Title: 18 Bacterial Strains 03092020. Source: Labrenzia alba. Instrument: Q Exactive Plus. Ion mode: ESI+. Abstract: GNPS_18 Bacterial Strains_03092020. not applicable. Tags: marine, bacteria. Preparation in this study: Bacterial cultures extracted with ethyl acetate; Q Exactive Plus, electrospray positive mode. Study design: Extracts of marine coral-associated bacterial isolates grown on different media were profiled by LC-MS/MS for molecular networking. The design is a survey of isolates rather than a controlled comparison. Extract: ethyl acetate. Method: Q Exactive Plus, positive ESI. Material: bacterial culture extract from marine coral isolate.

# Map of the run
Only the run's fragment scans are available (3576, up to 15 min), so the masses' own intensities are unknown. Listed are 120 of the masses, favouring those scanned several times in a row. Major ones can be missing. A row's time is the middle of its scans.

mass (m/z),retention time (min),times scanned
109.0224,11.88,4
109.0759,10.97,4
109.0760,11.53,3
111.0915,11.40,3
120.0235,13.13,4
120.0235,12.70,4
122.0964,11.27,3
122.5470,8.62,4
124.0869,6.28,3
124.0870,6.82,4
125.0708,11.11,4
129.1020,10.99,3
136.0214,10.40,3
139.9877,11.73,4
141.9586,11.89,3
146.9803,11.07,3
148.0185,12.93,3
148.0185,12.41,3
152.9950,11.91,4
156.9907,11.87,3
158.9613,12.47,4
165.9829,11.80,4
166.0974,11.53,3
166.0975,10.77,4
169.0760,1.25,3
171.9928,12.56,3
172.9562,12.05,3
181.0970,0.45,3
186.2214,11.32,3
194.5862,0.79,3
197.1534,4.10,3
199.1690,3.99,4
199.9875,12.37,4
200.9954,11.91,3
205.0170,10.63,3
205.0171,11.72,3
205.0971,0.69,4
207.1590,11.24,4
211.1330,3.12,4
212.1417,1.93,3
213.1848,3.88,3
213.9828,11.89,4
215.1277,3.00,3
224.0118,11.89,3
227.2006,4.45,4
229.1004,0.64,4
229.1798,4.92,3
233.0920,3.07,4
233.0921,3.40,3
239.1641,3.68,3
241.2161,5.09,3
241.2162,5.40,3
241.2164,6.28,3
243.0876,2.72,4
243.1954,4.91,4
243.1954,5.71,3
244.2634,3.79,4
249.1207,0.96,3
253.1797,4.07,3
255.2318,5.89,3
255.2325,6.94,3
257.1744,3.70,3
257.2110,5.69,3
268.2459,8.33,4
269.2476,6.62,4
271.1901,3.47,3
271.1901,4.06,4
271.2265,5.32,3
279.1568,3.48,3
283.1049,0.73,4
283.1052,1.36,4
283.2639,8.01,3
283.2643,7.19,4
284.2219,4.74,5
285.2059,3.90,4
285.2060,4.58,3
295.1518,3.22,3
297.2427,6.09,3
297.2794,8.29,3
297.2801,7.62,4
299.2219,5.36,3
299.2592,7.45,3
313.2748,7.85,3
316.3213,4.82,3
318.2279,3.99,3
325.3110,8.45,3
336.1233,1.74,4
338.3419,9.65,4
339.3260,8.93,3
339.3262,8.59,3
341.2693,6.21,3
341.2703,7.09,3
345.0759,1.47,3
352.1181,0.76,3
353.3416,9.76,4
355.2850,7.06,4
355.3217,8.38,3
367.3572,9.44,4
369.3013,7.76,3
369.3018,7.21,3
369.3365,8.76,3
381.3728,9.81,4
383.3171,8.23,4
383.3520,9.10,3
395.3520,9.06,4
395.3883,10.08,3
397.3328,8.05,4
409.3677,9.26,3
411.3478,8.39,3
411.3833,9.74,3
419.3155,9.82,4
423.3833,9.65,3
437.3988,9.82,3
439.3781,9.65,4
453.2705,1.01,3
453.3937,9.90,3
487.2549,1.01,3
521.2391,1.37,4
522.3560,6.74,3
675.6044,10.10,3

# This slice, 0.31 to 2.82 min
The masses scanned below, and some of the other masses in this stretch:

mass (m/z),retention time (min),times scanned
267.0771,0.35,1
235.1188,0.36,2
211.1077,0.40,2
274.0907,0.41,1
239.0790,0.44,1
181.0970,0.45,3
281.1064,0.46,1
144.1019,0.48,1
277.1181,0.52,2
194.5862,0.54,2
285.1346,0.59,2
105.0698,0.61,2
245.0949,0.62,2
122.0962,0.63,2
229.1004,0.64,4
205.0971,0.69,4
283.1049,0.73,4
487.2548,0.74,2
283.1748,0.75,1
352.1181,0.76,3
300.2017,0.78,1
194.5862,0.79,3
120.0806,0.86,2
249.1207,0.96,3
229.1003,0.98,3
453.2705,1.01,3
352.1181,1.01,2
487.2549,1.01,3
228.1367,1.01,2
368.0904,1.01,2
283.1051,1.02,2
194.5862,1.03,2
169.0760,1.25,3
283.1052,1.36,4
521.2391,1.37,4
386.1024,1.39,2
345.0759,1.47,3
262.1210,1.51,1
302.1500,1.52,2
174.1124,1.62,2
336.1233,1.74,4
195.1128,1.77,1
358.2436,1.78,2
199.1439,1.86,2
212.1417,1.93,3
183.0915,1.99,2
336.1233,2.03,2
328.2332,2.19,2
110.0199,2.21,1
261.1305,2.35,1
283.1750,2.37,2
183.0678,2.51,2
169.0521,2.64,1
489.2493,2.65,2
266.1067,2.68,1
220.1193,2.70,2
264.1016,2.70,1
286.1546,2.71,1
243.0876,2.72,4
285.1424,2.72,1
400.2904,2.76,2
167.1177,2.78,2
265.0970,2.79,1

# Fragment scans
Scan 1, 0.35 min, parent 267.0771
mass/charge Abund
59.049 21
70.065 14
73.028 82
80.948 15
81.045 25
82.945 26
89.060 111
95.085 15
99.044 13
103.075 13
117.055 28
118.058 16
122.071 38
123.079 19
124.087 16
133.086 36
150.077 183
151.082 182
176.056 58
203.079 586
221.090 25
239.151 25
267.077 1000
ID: C10H16N2NaO3S+; most likely C10H16N2O3S as [M+Na]+. No structure assigned. This ion alone may not settle the call. Estimated probability 0.80.
Peak assignments: 267.077 = precursor; 221.090 = C9H14N2NaO3+; 203.079 = C9H12N2NaO2+; 133.086 = C6H13O3+; 117.055 = C5H9O3+; 89.060 = C4H9O2+; 81.045 = C4H5N2+; 73.028 = C3H5O2+

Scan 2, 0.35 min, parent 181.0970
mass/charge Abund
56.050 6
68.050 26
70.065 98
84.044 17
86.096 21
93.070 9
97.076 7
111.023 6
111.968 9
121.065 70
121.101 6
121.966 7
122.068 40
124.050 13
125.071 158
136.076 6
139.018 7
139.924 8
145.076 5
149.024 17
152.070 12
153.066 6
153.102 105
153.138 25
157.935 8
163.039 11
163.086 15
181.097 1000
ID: Ion formula C9H13N2O2+; adduct and structure open. A better scan would help confirm this. Estimated probability 0.98.
Peak assignments: 181.097 = precursor; 163.086 = C9H11N2O+; 153.102 = C8H13N2O+; 152.070 = C8H10NO2+; 125.071 = C6H9N2O+; 121.065 = C8H9O+; 97.076 = C5H9N2+; 93.070 = C7H9+; 84.044 = C4H6NO+; 70.065 = C4H8N+; 68.050 = C4H6N+
Structure candidates, most likely first: O=C1NC(CCO)C(=O)N2CCCC12 as [M+H-H2O]+ (12%); CC=C1NC(=O)C2CCCN2C1=O as [M+H]+ (9%); other (79%)

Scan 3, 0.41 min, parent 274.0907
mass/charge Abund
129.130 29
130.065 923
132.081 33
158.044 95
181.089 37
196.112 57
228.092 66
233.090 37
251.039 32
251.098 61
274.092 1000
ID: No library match. Tentative formulas, best first: C15H16NO2S+, score 0.16. Small ions: 130.065 C9H8N+.

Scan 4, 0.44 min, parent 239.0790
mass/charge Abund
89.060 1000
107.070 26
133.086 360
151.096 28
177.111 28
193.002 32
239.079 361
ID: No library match. Tentative formulas, best first: C7H16N2O5P+, score 0.14. Small ions: 133.086 C6H13O3+, 89.060 C4H9O2+.

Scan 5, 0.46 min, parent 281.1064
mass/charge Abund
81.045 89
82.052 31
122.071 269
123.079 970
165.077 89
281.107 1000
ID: [M+H]+ of C12H16N4O2S; best candidate, uncertain: Cc1ncc(Cn2c(C)c(CCO)sc2=O)c(N)n1. Estimated probability 0.66.
Peak assignments: 281.107 = precursor; 165.077 = C7H9N4O+; 123.079 = C6H9N3+•; 122.071 = C6H8N3+; 81.045 = C4H5N2+
Structure candidates for C12H16N4O2S [M+H]+, most likely first: Cc1ncc(Cn2c(C)c(CCO)sc2=O)c(N)n1 (66%); other (34%)

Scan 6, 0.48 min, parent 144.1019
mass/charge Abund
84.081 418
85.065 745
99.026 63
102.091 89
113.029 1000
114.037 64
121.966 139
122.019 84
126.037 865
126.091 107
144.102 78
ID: Ion formula C7H14NO2+; adduct and structure open.

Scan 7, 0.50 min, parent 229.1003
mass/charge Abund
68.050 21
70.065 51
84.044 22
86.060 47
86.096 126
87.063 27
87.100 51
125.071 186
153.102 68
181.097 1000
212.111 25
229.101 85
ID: Tentatively cyclo(methionylpropyl), CSCCC1NC(=O)C2CCCN2C1=O or a related isomer (C10H16N2O2S, [M+H]+). Estimated probability 0.57.
Peak assignments: 229.101 = precursor; 181.097 = C9H13N2O2+; 153.102 = C8H13N2O+; 125.071 = C6H9N2O+; 86.096 = C5H12N+; 86.060 = C4H8NO+; 70.065 = C4H8N+

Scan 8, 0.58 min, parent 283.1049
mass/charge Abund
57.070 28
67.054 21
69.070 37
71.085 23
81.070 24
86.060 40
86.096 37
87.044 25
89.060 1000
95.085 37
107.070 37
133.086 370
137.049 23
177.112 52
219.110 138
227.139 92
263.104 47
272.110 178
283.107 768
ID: Tentatively cyclo(-L-Phe-D-6-Hyp), O=C1C(Cc2ccccc2)N=C(O)C2(O)CCCN12 or a related isomer (C14H16N2O3, [M+Na]+). This ion alone may not settle the call. Estimated probability 0.69.
Peak assignments: 283.107 = precursor; 86.060 = C4H8NO+

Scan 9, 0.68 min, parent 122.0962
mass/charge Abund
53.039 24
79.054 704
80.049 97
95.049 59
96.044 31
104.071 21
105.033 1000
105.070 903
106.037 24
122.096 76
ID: Ion formula C8H12N+; adduct and structure open. Estimated probability 1.00.
Peak assignments: 122.096 = precursor; 105.070 = C8H9+; 80.049 = C5H6N+; 79.054 = C6H7+

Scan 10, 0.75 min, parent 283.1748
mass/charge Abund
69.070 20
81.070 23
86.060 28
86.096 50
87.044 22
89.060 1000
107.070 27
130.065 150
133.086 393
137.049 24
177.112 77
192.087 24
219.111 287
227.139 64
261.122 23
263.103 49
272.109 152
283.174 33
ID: [M+H]+ of C12H26O7; best candidate, uncertain: Hexaethylene glycol, OCCOCCOCCOCCOCCOCCO. Estimated probability 0.56.
Peak assignments: 283.174 = precursor; 177.112 = C8H17O4+; 133.086 = C6H13O3+; 89.060 = C4H9O2+
Structure candidates for C12H26O7 [M+H]+, most likely first: Hexaethylene glycol, OCCOCCOCCOCCOCCOCCO (56%); other (44%)

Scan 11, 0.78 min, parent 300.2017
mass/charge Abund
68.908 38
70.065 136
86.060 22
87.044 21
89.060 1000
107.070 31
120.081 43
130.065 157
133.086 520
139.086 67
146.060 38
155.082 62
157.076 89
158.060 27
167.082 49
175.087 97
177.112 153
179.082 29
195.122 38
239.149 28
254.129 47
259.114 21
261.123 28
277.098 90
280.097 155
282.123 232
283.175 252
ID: Elutes with scan 10, and the two masses fit one molecule, C12H26O7, as [M+H]+ there and [M+NH4]+ here. [M+NH4]+ of C12H26O7; best candidate, uncertain: Hexaethylene glycol, OCCOCCOCCOCCOCCOCCO. Estimated probability 0.56.
Peak assignments: 283.175 = C12H27O7+; 133.086 = C6H13O3+; 89.060 = C4H9O2+
Structure candidates for C12H26O7 [M+NH4]+, most likely first: Hexaethylene glycol, OCCOCCOCCOCCOCCOCCO (56%); other (44%)

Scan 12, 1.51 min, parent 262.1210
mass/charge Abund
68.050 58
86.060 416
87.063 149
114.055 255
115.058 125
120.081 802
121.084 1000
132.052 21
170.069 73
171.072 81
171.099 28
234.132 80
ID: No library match. No formula scored well. Small ions: 120.081 C8H10N+, 114.055 C5H8NO2+, 86.060 C4H8NO+, 68.050 C4H6N+.

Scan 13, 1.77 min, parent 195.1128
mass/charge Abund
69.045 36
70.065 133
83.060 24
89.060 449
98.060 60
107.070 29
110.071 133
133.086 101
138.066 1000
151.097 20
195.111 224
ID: Best ion formula, uncertain: C10H15N2O2+.

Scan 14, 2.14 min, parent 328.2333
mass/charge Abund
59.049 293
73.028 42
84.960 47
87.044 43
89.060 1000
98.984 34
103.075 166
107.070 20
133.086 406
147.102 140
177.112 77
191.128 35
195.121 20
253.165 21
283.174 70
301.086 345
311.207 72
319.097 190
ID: [M+NH4]+ of C14H30O7; best candidate, uncertain: COCCOCCOCCOCCOCCOCCOC. Estimated probability 0.57. Likely class: Organooxygen compounds.
Peak assignments: 311.207 = C14H31O7+; 283.174 = C12H27O7+; 177.112 = C8H17O4+; 147.102 = C7H15O3+; 133.086 = C6H13O3+; 103.075 = C5H11O2+; 89.060 = C4H9O2+; 87.044 = C4H7O2+; 73.028 = C3H5O2+; 59.049 = C3H7O+
Structure candidates for C14H30O7 [M+NH4]+, most likely first: COCCOCCOCCOCCOCCOCCOC (57%); other (43%)

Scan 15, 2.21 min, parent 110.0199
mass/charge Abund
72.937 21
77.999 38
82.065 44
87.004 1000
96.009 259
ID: Reads as inorganic or metal-containing ion. Estimated probability 0.92.

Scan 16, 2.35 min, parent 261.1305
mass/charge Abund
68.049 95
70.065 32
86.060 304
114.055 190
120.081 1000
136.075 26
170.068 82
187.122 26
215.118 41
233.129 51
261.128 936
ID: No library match. No formula scored well. Small ions: 120.081 C8H10N+, 114.055 C5H8NO2+, 86.060 C4H8NO+, 68.049 C4H6N+.

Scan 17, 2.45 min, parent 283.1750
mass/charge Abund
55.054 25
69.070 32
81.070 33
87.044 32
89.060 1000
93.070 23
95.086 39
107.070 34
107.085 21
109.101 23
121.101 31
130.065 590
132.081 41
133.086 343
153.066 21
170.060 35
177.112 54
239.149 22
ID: Likely Hexaethylene glycol, OCCOCCOCCOCCOCCOCCO (C12H26O7, [M+H]+). Estimated probability 0.82. Likely class: Organooxygen compounds.
Peak assignments: 177.112 = C8H17O4+; 133.086 = C6H13O3+; 89.060 = C4H9O2+
Structure candidates for C12H26O7 [M+H]+, most likely first: Hexaethylene glycol, OCCOCCOCCOCCOCCOCCO (82%); other (18%)

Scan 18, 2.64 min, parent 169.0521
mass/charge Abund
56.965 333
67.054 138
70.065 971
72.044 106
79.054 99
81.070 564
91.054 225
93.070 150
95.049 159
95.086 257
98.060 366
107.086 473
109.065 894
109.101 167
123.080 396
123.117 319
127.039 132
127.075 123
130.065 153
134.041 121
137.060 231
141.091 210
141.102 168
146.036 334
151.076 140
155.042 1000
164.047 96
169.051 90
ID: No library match. No formula scored well. Small ions: 93.070 C7H9+, 91.054 C7H7+, 81.070 C6H9+, 79.054 C6H7+, 67.054 C5H7+.

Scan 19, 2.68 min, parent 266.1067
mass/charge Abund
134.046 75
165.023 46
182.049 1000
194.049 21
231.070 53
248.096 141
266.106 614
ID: Likely CSc1nc(NCC=C(C)CO)c2[nH]cnc2n1 (C11H15N5OS, [M+H]+). Estimated probability 0.80.
Peak assignments: 266.106 = precursor; 248.096 = C11H14N5S+; 231.070 = C11H11N4S+; 182.049 = C6H8N5S+; 165.023 = C6H5N4S+; 134.046 = C5H4N5+
Structure candidates for C11H15N5OS [M+H]+, most likely first: CSc1nc(NCC=C(C)CO)c2[nH]cnc2n1 (80%); other (20%)

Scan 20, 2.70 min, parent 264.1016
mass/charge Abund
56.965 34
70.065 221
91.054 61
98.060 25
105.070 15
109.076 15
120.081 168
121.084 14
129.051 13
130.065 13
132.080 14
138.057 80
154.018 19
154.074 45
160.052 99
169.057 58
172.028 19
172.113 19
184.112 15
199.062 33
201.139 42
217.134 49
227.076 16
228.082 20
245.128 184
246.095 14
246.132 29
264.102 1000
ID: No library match. No formula scored well. Small ions: 172.113 C12H14N+, 132.080 C9H10N+, 130.065 C9H8N+, 109.076 C6H9N2+, 105.070 C8H9+, 98.060 C5H8NO+, 91.054 C7H7+, 70.065 C4H8N+.

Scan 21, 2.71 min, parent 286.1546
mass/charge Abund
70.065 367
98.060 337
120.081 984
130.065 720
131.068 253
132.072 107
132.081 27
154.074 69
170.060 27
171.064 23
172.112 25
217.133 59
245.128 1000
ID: Best ion formula, uncertain: C16H20N3O2+. Estimated probability 0.79.
Peak assignments: 245.128 = C14H17N2O2+; 217.133 = C13H17N2O+; 130.065 = C9H8N+; 120.081 = C8H10N+; 98.060 = C5H8NO+; 70.065 = C4H8N+

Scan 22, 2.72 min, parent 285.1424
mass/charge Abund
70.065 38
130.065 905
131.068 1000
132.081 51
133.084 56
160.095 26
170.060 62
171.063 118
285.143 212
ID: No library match. No formula scored well. Small ions: 132.081 C9H10N+, 130.065 C9H8N+.

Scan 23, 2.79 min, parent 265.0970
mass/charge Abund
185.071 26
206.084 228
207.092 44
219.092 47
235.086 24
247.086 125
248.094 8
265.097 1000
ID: Likely Perlolyrine, OCc1ccc(-c2nccc3c2[nH]c2ccccc23)o1 (C16H12N2O2, [M+H]+). Estimated probability 0.74.
Peak assignments: 265.097 = precursor; 247.086 = C16H11N2O+; 235.086 = C15H11N2O+; 219.092 = C15H11N2+; 207.092 = C14H11N2+; 206.084 = C14H10N2+•; 185.071 = C11H9N2O+
Structure candidates for C16H12N2O2 [M+H]+, most likely first: Perlolyrine, OCc1ccc(-c2nccc3c2[nH]c2ccccc23)o1 (74%); other (26%)

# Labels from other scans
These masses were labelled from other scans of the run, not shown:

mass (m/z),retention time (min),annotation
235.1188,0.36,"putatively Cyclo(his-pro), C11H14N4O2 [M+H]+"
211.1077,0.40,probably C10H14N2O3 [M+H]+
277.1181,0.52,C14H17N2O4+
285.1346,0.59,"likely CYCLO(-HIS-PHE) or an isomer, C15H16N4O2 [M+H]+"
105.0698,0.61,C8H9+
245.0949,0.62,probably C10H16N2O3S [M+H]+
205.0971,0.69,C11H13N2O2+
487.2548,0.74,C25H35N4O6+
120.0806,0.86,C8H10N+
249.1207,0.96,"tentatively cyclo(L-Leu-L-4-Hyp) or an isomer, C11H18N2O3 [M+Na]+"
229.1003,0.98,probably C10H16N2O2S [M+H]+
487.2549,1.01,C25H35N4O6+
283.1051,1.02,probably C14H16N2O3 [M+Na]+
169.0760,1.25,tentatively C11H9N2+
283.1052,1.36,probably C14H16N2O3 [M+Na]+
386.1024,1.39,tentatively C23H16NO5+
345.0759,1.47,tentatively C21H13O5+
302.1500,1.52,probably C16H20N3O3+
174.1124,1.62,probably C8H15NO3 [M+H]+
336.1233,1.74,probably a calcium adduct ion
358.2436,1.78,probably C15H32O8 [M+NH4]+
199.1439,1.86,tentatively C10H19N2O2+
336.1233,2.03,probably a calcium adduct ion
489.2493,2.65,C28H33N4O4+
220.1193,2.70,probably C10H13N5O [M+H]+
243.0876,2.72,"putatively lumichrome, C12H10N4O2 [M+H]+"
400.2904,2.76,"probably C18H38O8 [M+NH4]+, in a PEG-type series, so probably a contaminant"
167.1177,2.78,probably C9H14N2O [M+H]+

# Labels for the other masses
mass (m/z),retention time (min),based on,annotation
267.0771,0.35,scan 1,probably C10H16N2O3S [M+Na]+
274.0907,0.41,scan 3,unlabelled
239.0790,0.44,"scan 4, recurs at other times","unlabelled (perhaps background, or a peak's tail)"
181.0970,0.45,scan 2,probably C9H13N2O2+
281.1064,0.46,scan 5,"tentatively Cc1ncc(Cn2c(C)c(CCO)sc2=O)c(N)n1, C12H16N4O2S [M+H]+"
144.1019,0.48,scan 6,probably C7H14NO2+
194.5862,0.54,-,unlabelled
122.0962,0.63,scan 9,C8H12N+
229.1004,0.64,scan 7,"tentatively cyclo(methionylpropyl) or an isomer, C10H16N2O2S [M+H]+"
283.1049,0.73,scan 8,"tentatively cyclo(-L-Phe-D-6-Hyp) or an isomer, C14H16N2O3 [M+Na]+"
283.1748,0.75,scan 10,"tentatively Hexaethylene glycol, C12H26O7 [M+H]+, usually a lab contaminant"
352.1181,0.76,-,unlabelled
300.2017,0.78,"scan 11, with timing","probably [M+NH4]+ of the molecule that gives 283.1748 (tentatively Hexaethylene glycol), usually a lab contaminant"
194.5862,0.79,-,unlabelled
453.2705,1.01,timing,probably [2M+H]+ of the molecule that gives 249.1207 (tentatively cyclo(L-Leu-L-4-Hyp) or an isomer)
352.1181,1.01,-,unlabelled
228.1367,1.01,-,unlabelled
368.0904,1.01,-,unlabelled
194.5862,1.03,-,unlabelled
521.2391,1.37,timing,probably [2M+H]+ of the molecule that gives 283.1052 (C14H16N2O3)
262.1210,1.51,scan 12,unlabelled
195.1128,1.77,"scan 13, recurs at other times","tentatively C10H15N2O2+ (perhaps background, or a peak's tail)"
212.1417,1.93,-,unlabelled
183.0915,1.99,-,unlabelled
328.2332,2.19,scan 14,"tentatively COCCOCCOCCOCCOCCOCCOC, C14H30O7 [M+NH4]+, usually a lab contaminant"
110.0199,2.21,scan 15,probably an inorganic or metal-containing ion
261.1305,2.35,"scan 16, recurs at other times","unlabelled (perhaps background, or a peak's tail)"
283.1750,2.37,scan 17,"likely Hexaethylene glycol, C12H26O7 [M+H]+, usually a lab contaminant"
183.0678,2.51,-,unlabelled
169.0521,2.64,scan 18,unlabelled
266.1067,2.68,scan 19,"likely CSc1nc(NCC=C(C)CO)c2[nH]cnc2n1, C11H15N5OS [M+H]+"
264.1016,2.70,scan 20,unlabelled
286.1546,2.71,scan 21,tentatively C16H20N3O2+
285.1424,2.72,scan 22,unlabelled
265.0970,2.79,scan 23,"likely Perlolyrine, C16H12N2O2 [M+H]+"

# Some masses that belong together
- At 0.75 min, 2 masses probably come from one molecule, tentatively Hexaethylene glycol (C12H26O7), usually a lab contaminant: 283.1748 [M+H]+ and 300.2017 [M+NH4]+.
- At 0.96 min, 2 masses probably come from one molecule, tentatively cyclo(L-Leu-L-4-Hyp) or an isomer (C11H18N2O3): 249.1207 [M+Na]+ and 453.2705 [2M+H]+.
- At 1.36 min, 2 masses probably come from one molecule, C14H16N2O3: 283.1052 [M+Na]+ and 521.2391 [2M+H]+.